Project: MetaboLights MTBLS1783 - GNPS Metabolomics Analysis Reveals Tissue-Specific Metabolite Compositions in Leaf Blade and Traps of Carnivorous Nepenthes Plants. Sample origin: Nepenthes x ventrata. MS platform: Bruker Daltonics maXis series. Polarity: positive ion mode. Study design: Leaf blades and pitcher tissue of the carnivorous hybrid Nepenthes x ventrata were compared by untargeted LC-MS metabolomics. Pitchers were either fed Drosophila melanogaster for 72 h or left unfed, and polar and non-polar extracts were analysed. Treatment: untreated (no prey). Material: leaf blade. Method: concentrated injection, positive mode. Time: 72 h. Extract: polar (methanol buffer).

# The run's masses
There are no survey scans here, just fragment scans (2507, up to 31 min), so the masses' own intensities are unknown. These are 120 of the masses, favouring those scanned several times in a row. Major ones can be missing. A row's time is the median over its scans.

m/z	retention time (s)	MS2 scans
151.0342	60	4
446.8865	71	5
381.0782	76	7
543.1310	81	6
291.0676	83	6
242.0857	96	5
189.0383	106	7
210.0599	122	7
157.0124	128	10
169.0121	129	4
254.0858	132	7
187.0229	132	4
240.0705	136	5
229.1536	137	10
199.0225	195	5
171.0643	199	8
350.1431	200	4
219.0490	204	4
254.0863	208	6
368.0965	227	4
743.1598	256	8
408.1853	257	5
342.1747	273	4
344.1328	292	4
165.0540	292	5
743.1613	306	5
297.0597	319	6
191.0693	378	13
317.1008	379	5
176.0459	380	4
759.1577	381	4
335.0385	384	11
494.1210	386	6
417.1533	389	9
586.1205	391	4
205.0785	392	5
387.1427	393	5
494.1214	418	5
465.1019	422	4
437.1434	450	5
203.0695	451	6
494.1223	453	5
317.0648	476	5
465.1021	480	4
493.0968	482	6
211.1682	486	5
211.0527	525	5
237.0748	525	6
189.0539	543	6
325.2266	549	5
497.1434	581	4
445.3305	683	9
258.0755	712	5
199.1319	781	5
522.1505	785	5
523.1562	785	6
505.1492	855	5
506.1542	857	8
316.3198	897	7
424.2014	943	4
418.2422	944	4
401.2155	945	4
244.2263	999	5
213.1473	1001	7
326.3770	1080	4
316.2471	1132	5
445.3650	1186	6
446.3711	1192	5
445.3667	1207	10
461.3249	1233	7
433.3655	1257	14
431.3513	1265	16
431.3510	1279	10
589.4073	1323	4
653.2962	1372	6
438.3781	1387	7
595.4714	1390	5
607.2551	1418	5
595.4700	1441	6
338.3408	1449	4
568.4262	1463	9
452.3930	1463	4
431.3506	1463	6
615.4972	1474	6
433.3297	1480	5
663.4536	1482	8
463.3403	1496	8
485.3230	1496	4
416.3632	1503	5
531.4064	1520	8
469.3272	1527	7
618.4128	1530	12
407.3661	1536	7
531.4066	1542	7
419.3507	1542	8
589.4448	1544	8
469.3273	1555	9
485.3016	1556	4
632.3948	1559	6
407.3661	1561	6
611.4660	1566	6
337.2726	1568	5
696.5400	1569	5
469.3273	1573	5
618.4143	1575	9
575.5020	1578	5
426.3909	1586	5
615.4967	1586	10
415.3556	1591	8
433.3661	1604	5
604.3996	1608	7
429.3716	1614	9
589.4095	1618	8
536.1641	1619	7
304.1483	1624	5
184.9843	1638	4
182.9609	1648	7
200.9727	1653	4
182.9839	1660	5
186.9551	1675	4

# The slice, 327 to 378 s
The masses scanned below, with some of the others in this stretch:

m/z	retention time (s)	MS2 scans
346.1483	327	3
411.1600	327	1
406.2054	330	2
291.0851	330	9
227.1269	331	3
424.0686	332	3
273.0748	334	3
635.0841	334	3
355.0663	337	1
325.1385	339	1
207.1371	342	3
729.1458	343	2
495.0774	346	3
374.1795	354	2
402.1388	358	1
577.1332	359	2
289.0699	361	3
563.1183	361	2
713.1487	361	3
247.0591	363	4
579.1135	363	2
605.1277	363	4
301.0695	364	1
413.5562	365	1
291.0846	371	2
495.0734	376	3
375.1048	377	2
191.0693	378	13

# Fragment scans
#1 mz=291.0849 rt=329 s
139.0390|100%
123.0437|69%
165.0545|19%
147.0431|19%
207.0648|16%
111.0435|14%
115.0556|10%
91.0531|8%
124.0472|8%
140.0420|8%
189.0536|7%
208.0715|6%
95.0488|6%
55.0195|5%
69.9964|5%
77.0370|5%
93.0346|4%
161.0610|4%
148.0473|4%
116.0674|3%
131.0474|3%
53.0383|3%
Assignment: Tentative: epicatechin (C15H14O6, [M+H]+), Oc1cc(O)c2c(c1)OC(c1ccc(O)c(O)c1)C(O)C2, or a close isomer. Alternative with the same formula: 3`,4,4`,5,7-Pentahydroxyflavan (Oc1cc(O)c2c(c1)OC(c1ccc(O)c(O)c1)CC2O).
Peaks:
  91.0531 C7H7+
  95.0488 C6H7O+ loss of C9H8O5
  111.0435 C6H7O2+ loss of C9H8O4
  123.0437 C7H7O2+ loss of C8H8O4
  139.0390 C7H7O3+ loss of C8H8O3
  147.0431 C9H7O2+ loss of C6H8O4
  165.0545 C9H9O3+ loss of C6H6O3
  189.0536 C11H9O3+ loss of C4H6O3
  207.0648 C11H11O4+ loss of C4H4O2

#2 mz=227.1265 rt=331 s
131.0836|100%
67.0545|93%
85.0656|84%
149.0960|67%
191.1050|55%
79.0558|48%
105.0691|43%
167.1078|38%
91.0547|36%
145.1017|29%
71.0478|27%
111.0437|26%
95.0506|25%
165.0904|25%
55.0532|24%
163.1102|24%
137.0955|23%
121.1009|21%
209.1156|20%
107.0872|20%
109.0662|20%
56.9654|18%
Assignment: Composition C12H19O4+; not identified further. May be an in-source fragment.
Peaks:
  55.0532 C4H7+ loss of C8H12O4
  67.0545 C5H7+ loss of C7H12O4
  85.0656 C5H9O+ loss of C7H10O3
  91.0547 C7H7+ loss of C5H12O4
  105.0691 C8H9+ loss of C4H10O4
  111.0437 C6H7O2+ loss of C6H12O2
  121.1009 C9H13+ loss of C3H6O4
  137.0955 C9H13O+ loss of C3H6O3
  145.1017 C11H13+
  149.0960 C10H13O+ loss of C2H6O3
  165.0904 C10H13O2+ loss of C2H6O2
  191.1050 C12H15O2+ loss of 2 H2O
  209.1156 C12H17O3+ loss of H2O

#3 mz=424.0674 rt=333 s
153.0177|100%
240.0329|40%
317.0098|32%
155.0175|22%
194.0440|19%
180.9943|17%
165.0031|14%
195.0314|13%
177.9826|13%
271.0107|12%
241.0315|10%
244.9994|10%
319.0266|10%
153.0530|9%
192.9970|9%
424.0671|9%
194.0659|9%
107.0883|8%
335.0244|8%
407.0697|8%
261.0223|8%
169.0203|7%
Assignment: Ion C18H18NO9S+, likely [M+H]+ of C18H17NO9S; structure open. A better scan would help confirm this.
Peaks:
  153.0177 C7H5O4+
  165.0031 C4H5O7+
  180.9943 C8H5O3S+
  192.9970 C5H5O8+
  194.0440 C9H8NO4+
  194.0659 C6H12NO6+
  195.0314 C6H11O5S+
  240.0329 C10H10NO4S+ loss of C8H8O5
  241.0315 C14H9O2S+ loss of C4H9NO7
  271.0107 C7H11O9S+ loss of C11H7N
  317.0098 C15H9O6S+ loss of C3H9NO3
  319.0266 C15H11O6S+ loss of C3H7NO3
  424.0671 C18H18NO9S+ (precursor)

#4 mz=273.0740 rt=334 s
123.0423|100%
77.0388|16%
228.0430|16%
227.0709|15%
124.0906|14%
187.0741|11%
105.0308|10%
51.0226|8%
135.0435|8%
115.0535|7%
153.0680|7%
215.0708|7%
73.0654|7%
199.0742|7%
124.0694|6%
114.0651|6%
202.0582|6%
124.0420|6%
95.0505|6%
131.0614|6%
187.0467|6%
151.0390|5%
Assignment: Elutes with scan 1, and together they fit one molecule, C15H14O6, as [M+H]+ there and [M+H-H2O]+ here. The ion is then C15H13O5+.

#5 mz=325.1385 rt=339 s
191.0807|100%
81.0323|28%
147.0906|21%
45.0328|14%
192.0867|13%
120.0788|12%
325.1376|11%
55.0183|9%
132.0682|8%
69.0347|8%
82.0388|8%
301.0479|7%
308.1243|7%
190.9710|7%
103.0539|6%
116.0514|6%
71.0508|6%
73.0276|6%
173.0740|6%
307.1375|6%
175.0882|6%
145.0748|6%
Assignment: Tentatively Quinoxalinedione + 2Methyl +, Cc1cc2[nH]c(=O)c(=O)n(CC(O)C(O)C(O)CO)c2cc1C or a related isomer (C15H20N2O6, [M+H]+). Class: Diazanaphthalenes.
Peaks:
  45.0328 C2H5O+
  55.0183 C3H3O+
  73.0276 C3H5O2+
  81.0323 C5H5O+
  103.0539 C8H7+
  145.0748 C9H9N2+ loss of C6H12O6
  147.0906 C9H11N2+ loss of C6H10O6
  191.0807 C10H11N2O2+ loss of C5H10O4
  325.1376 C15H21N2O6+ (precursor)
Candidates for C15H20N2O6 [M+H]+, with the chance of each:
  Quinoxalinedione + 2Methyl +, Cc1cc2[nH]c(=O)c(=O)n(CC(O)C(O)C(O)CO)c2cc1C (0.43)
  Cc1cc2[nH]c(=O)c(=O)n(C(O)C(O)C(O)CCO)c2cc1C (in silico) (0.05)
  other (0.52)

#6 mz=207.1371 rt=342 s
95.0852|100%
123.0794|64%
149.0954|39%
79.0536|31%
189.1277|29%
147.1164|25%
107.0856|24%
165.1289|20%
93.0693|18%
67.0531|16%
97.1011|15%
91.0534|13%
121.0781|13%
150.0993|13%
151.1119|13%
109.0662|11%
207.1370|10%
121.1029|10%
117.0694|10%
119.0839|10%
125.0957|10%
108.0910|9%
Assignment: Composition C13H19O2+; not identified further.
Peaks:
  67.0531 C5H7+ loss of C8H12O2
  79.0536 C6H7+ loss of C7H12O2
  91.0534 C7H7+ loss of C6H12O2
  93.0693 C7H9+ loss of C6H10O2
  95.0852 C7H11+ loss of C6H8O2
  97.1011 C7H13+ loss of C6H6O2
  107.0856 C8H11+ loss of C5H8O2
  117.0694 C9H9+ loss of C4H10O2
  123.0794 C8H11O+ loss of C5H8O
  125.0957 C8H13O+ loss of C5H6O
  147.1164 C11H15+ loss of C2H4O2
  149.0954 C10H13O+ loss of C3H6O
  151.1119 C10H15O+ loss of C3H4O
  189.1277 C13H17O+ loss of H2O
  207.1370 C13H19O2+ (precursor)

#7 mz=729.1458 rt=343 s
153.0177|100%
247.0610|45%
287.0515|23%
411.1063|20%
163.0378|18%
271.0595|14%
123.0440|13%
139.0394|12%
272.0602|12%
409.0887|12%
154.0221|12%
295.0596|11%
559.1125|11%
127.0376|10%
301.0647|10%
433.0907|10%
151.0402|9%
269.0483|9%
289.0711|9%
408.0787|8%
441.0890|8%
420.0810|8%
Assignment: Ion C37H29O16+, likely [M+H]+ of C37H28O16; structure open.
Peaks:
  123.0440 C7H7O2+
  139.0394 C7H7O3+
  153.0177 C7H5O4+
  163.0378 C9H7O3+
  247.0610 C13H11O5+
  269.0483 C8H13O10+
  271.0595 C15H11O5+
  289.0711 C15H13O6+
  295.0596 C17H11O5+
  409.0887 C22H17O8+
  411.1063 C22H19O8+
  433.0907 C24H17O8+

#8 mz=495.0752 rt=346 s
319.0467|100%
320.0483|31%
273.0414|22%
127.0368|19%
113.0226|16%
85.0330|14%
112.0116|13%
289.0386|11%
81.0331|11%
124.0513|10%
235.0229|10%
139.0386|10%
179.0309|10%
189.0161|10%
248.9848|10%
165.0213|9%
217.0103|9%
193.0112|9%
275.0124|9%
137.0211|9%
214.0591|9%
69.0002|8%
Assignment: Ion formula probably C21H19O14+. A better scan would help confirm this.

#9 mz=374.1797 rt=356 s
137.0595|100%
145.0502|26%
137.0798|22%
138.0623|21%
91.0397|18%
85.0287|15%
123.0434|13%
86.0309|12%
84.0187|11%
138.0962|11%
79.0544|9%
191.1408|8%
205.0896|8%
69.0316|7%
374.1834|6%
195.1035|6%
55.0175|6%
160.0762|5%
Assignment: Tentatively Zingerone I(2)-glucopyranoside, COc1cc(CCC(C)=O)ccc1OC1OC(CO)C(O)C(O)C1O or a related isomer (C17H24O8, [M+NH4]+). Class: Organooxygen compounds. A better scan would help confirm this.
Peaks:
  55.0175 C3H3O+
  79.0544 C6H7+
  85.0287 C4H5O2+
  91.0397 C3H7O3+
  123.0434 C7H7O2+
  137.0595 C8H9O2+
  137.0798 C5H13O4+
  145.0502 C6H9O4+
  160.0762 C10H10NO+
  374.1834 C17H28NO8+ (precursor)

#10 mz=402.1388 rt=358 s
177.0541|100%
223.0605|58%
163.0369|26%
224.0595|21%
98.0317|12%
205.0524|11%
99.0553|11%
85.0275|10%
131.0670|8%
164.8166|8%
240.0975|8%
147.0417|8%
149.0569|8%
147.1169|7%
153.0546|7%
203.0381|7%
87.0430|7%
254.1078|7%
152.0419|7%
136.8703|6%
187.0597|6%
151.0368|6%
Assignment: Ion C17H24NO10+, likely [M+NH4]+ of C17H20O10; structure open.
Peaks:
  85.0275 C4H5O2+
  87.0430 C4H7O2+
  147.1169 C11H15+
  153.0546 C8H9O3+
  177.0541 C10H9O3+
  187.0597 C8H11O5+
  223.0605 C11H11O5+ loss of C6H13NO5

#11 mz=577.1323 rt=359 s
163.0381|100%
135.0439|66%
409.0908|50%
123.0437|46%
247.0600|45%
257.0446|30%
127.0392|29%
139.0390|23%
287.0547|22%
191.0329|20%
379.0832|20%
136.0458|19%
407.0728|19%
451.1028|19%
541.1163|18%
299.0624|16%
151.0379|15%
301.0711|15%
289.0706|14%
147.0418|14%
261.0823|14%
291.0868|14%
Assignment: Ion formula probably C30H25O12+. Class: Flavonoids.
Peaks:
  123.0437 C7H7O2+
  127.0392 C6H7O3+
  135.0439 C8H7O2+
  139.0390 C7H7O3+
  151.0379 C8H7O3+
  163.0381 C9H7O3+
  191.0329 C10H7O4+
  247.0600 C13H11O5+
  257.0446 C14H9O5+
  287.0547 C15H11O6+
  289.0706 C15H13O6+
  291.0868 C15H15O6+
  301.0711 C16H13O6+
  407.0728 C22H15O8+ loss of C8H10O4
  409.0908 C22H17O8+ loss of C8H8O4
  451.1028 C24H19O9+ loss of C6H6O3
Candidates, with the chance of each:
  Procyanidin, Oc1cc(O)c2c(c1)OC(c1ccc(O)c(O)c1)C(OC1(c3ccc(O)c(O)c3)Oc3cc(O)cc(O)c3C(O)C1O)C2 as [M+H-H2O]+ (0.22)
  OC1=C(c2c(O)cc(O)c3c2OC(c2ccc(O)c(O)c2)C(O)C3)c2c(O)cc(O)cc2OC1c1ccc(O)c(O)c1 as [M+H]+ (0.03)
  other (0.75)

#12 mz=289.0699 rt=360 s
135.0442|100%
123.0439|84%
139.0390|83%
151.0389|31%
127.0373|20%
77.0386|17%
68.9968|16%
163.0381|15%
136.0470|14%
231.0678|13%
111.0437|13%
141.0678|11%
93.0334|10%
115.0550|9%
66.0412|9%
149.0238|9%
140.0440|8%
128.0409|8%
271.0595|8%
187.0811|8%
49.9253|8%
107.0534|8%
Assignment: Ion C15H13O6+, likely [M+H]+ of C15H12O6; structure open.
Peaks:
  68.9968 C3HO2+
  77.0386 C6H5+
  93.0334 C6H5O+ loss of C9H8O5
  111.0437 C6H7O2+ loss of C9H6O4
  123.0439 C7H7O2+ loss of C8H6O4
  135.0442 C8H7O2+ loss of C7H6O4
  139.0390 C7H7O3+ loss of C8H6O3
  149.0238 C8H5O3+ loss of C7H8O3
  151.0389 C8H7O3+ loss of C7H6O3
  163.0381 C9H7O3+ loss of C6H6O3
  271.0595 C15H11O5+ loss of H2O
Candidates for C15H12O6 [M+H]+, with the chance of each:
  O=C1Cc2c(O)cc(O)cc2OC1c1ccc(O)c(O)c1 (0.13)
  2-(3,4-dihydroxyphenyl)-4H-chromene-4,5,7-triol, Oc1cc(O)c2c(c1)OC(c1ccc(O)c(O)c1)=CC2O (0.06)
  4-(5,7-dihydroxy-2H-chromen-3-yl)benzene-1,2,3-triol, Oc1cc(O)c2c(c1)OCC(c1ccc(O)c(O)c1O)=C2 (0.03)
  other (0.78)

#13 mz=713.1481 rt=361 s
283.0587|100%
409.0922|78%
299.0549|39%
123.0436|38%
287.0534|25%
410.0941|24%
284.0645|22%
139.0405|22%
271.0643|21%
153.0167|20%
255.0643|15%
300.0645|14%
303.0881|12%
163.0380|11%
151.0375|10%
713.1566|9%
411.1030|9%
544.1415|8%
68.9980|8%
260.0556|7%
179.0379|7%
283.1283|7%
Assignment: Ion C37H29O15+, likely [M+H]+ of C37H28O15; structure open.
Peaks:
  123.0436 C7H7O2+
  163.0380 C9H7O3+
  255.0643 C15H11O4+
  283.0587 C16H11O5+
  287.0534 C15H11O6+
  299.0549 C16H11O6+
  409.0922 C22H17O8+
  411.1030 C29H15O3+
  713.1566 C37H29O15+ (precursor)

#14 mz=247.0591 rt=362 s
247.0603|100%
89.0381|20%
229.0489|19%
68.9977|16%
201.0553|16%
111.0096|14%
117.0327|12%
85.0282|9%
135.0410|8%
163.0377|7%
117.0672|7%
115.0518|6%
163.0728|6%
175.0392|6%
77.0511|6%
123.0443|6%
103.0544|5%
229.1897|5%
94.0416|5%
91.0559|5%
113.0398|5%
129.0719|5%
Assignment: Composition C13H11O5+; not identified further.
Peaks:
  68.9977 C3HO2+ loss of C10H10O3
  85.0282 C4H5O2+ loss of C9H6O3
  89.0381 C7H5+ loss of C6H6O5
  94.0416 C6H6O+•
  103.0544 C8H7+ loss of C5H4O5
  117.0327 C8H5O+ loss of C5H6O4
  123.0443 C7H7O2+ loss of C6H4O3
  163.0377 C9H7O3+ loss of C4H4O2
  175.0392 C10H7O3+ loss of C3H4O2
  201.0553 C12H9O3+ loss of CH2O2
  229.0489 C13H9O4+ loss of H2O
  247.0603 C13H11O5+ (precursor)
Candidates for C13H10O5 [M+H]+, with the chance of each:
  hispidin, O=c1cc(O)cc(C=Cc2ccc(O)c(O)c2)o1 (0.35)
  2-[(E)-2-(3,5-dihydroxyphenyl)ethenyl]-5-hydroxypyran-4-one, O=c1cc(C=Cc2cc(O)cc(O)c2)occ1O (0.17)
  Isohispidine, O=c1cc(O)oc(C=Cc2ccc(O)c(O)c2)c1 (0.10)
  other (0.38)

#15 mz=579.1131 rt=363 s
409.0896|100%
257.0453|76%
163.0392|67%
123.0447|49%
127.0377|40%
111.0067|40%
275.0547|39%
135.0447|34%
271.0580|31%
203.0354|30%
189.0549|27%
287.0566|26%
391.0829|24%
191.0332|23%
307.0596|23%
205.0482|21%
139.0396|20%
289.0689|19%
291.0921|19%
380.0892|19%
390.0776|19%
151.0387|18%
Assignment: Fragments with one fitting formula: 139.0396 C7H7O3+, 123.0447 C7H7O2+, 111.0067 C5H3O3+.

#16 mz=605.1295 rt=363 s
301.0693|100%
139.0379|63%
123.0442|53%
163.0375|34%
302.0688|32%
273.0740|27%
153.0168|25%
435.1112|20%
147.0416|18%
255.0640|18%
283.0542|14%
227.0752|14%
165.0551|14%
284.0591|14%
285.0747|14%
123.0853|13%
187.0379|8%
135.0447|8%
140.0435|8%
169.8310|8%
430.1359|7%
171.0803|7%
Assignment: Ion C31H25O13+, likely [M+H]+ of C31H24O13; structure open.
Peaks:
  123.0442 C7H7O2+
  135.0447 C8H7O2+
  139.0379 C7H7O3+
  165.0551 C9H9O3+
  171.0803 C12H11O+
  187.0379 C11H7O3+
  255.0640 C15H11O4+
  273.0740 C15H13O5+
  285.0747 C16H13O5+
  301.0693 C16H13O6+

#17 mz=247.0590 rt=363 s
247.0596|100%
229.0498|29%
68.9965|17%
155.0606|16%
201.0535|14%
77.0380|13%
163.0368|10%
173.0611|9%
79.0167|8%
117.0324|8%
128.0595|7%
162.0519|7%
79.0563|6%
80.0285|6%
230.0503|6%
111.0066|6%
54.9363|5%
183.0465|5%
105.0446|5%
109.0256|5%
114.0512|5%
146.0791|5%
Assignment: Composition C13H11O5+; not identified further.

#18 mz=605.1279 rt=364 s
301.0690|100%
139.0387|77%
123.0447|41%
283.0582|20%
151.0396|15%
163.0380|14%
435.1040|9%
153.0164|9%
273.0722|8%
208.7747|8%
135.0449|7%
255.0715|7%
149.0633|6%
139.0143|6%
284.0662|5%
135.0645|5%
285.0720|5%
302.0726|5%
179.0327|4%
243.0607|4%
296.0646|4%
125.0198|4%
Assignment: Ion C31H25O13+, likely [M+H]+ of C31H24O13; structure open. Class: Flavonoids.
Peaks:
  123.0447 C7H7O2+
  135.0645 C5H11O4+
  139.0387 C7H7O3+
  151.0396 C8H7O3+
  163.0380 C9H7O3+
  179.0327 C9H7O4+
  283.0582 C16H11O5+
  301.0690 C16H13O6+
  435.1040 C24H19O8+ loss of C7H6O5

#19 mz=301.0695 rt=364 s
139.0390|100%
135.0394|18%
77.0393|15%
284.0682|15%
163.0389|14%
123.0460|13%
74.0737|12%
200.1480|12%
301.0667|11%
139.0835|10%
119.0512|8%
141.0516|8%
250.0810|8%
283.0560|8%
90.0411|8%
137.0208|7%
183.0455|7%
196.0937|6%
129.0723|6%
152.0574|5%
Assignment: Composition C16H13O6+; not identified further.
Peaks:
  77.0393 C6H5+
  139.0390 C7H7O3+ loss of C9H6O3
  163.0389 C9H7O3+ loss of C7H6O3
  284.0682 C16H12O5+•
  301.0667 C16H13O6+ (precursor)

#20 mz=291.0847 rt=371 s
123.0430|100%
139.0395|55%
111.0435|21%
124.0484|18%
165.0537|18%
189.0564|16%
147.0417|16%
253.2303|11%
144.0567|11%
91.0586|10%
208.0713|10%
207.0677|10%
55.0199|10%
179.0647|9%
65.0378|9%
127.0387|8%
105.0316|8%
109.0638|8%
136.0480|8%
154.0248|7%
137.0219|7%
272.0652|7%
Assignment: [M+H]+ of C15H14O6. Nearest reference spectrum epicatechin, c1cc(C2Oc3cc(O)cc(O)c3CC2O)cc(O)c1O; the fit is partial, so an isomer is as likely. Alternative with the same formula: 3`,4,4`,5,7-Pentahydroxyflavan (Oc1cc(O)c2c(c1)OC(c1ccc(O)c(O)c1)CC2O).
Peaks:
  65.0378 C5H5+
  111.0435 C6H7O2+ loss of C9H8O4
  123.0430 C7H7O2+ loss of C8H8O4
  127.0387 C6H7O3+ loss of C9H8O3
  139.0395 C7H7O3+ loss of C8H8O3
  165.0537 C9H9O3+ loss of C6H6O3

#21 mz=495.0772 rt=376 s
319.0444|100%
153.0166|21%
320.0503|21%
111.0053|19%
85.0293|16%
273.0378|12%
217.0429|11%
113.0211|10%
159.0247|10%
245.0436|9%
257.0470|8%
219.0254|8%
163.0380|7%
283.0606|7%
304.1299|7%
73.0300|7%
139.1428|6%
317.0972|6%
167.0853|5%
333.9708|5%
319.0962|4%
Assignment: Ion C21H19O14+, likely [M+H]+ of C21H18O14; structure open. A better scan would help confirm this.
Peaks:
  163.0380 C9H7O3+
  167.0853 C13H11+
  245.0436 C13H9O5+
  273.0378 C14H9O6+
  283.0606 C16H11O5+
  319.0444 C15H11O8+ loss of C6H8O6

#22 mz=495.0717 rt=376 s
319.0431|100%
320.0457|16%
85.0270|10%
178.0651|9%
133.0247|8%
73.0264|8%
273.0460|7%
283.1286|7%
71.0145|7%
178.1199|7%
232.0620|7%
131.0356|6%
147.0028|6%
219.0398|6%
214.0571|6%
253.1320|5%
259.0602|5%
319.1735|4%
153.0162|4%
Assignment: Ion C21H19O14+, likely [M+H]+ of C21H18O14; structure open. Class: Flavonoids. A better scan would help confirm this.
Peaks:
  259.0602 C14H11O5+
  319.0431 C15H11O8+ loss of C6H8O6

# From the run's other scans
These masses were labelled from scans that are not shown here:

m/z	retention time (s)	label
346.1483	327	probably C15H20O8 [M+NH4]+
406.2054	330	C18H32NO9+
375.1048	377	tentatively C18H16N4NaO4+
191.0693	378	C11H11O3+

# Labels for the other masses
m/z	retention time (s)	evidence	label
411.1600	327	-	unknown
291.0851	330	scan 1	tentatively epicatechin or an isomer, C15H14O6 [M+H]+
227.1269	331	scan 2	C12H19O4+
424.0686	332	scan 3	probably C18H17NO9S [M+H]+
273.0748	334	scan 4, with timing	probably [M+H-H2O]+ of the molecule that gives 291.0851 (tentatively epicatechin or an isomer)
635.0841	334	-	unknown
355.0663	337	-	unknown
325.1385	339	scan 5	tentatively Quinoxalinedione + 2Methyl + or an isomer, C15H20N2O6 [M+H]+
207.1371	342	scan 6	C13H19O2+
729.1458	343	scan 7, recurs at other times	probably C37H28O16 [M+H]+ (perhaps background, or a peak's tail)
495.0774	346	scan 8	tentatively C21H19O14+
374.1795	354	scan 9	tentatively Zingerone I(2)-glucopyranoside or an isomer, C17H24O8 [M+NH4]+
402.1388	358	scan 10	probably C17H20O10 [M+NH4]+
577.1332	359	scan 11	tentatively C30H25O12+
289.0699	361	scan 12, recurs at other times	probably C15H12O6 [M+H]+ (perhaps background, or a peak's tail)
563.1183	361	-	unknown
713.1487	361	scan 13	probably C37H28O15 [M+H]+
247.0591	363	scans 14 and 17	C13H11O5+
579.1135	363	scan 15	unknown
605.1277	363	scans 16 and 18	probably C31H24O13 [M+H]+
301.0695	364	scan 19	C16H13O6+
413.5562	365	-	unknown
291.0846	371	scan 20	tentatively epicatechin or an isomer, C15H14O6 [M+H]+
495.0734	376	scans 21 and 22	probably C21H18O14 [M+H]+

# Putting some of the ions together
- At 330 s, 2 masses probably come from one molecule, tentatively epicatechin or an isomer (C15H14O6): 291.0851 [M+H]+ and 273.0748 [M+H-H2O]+.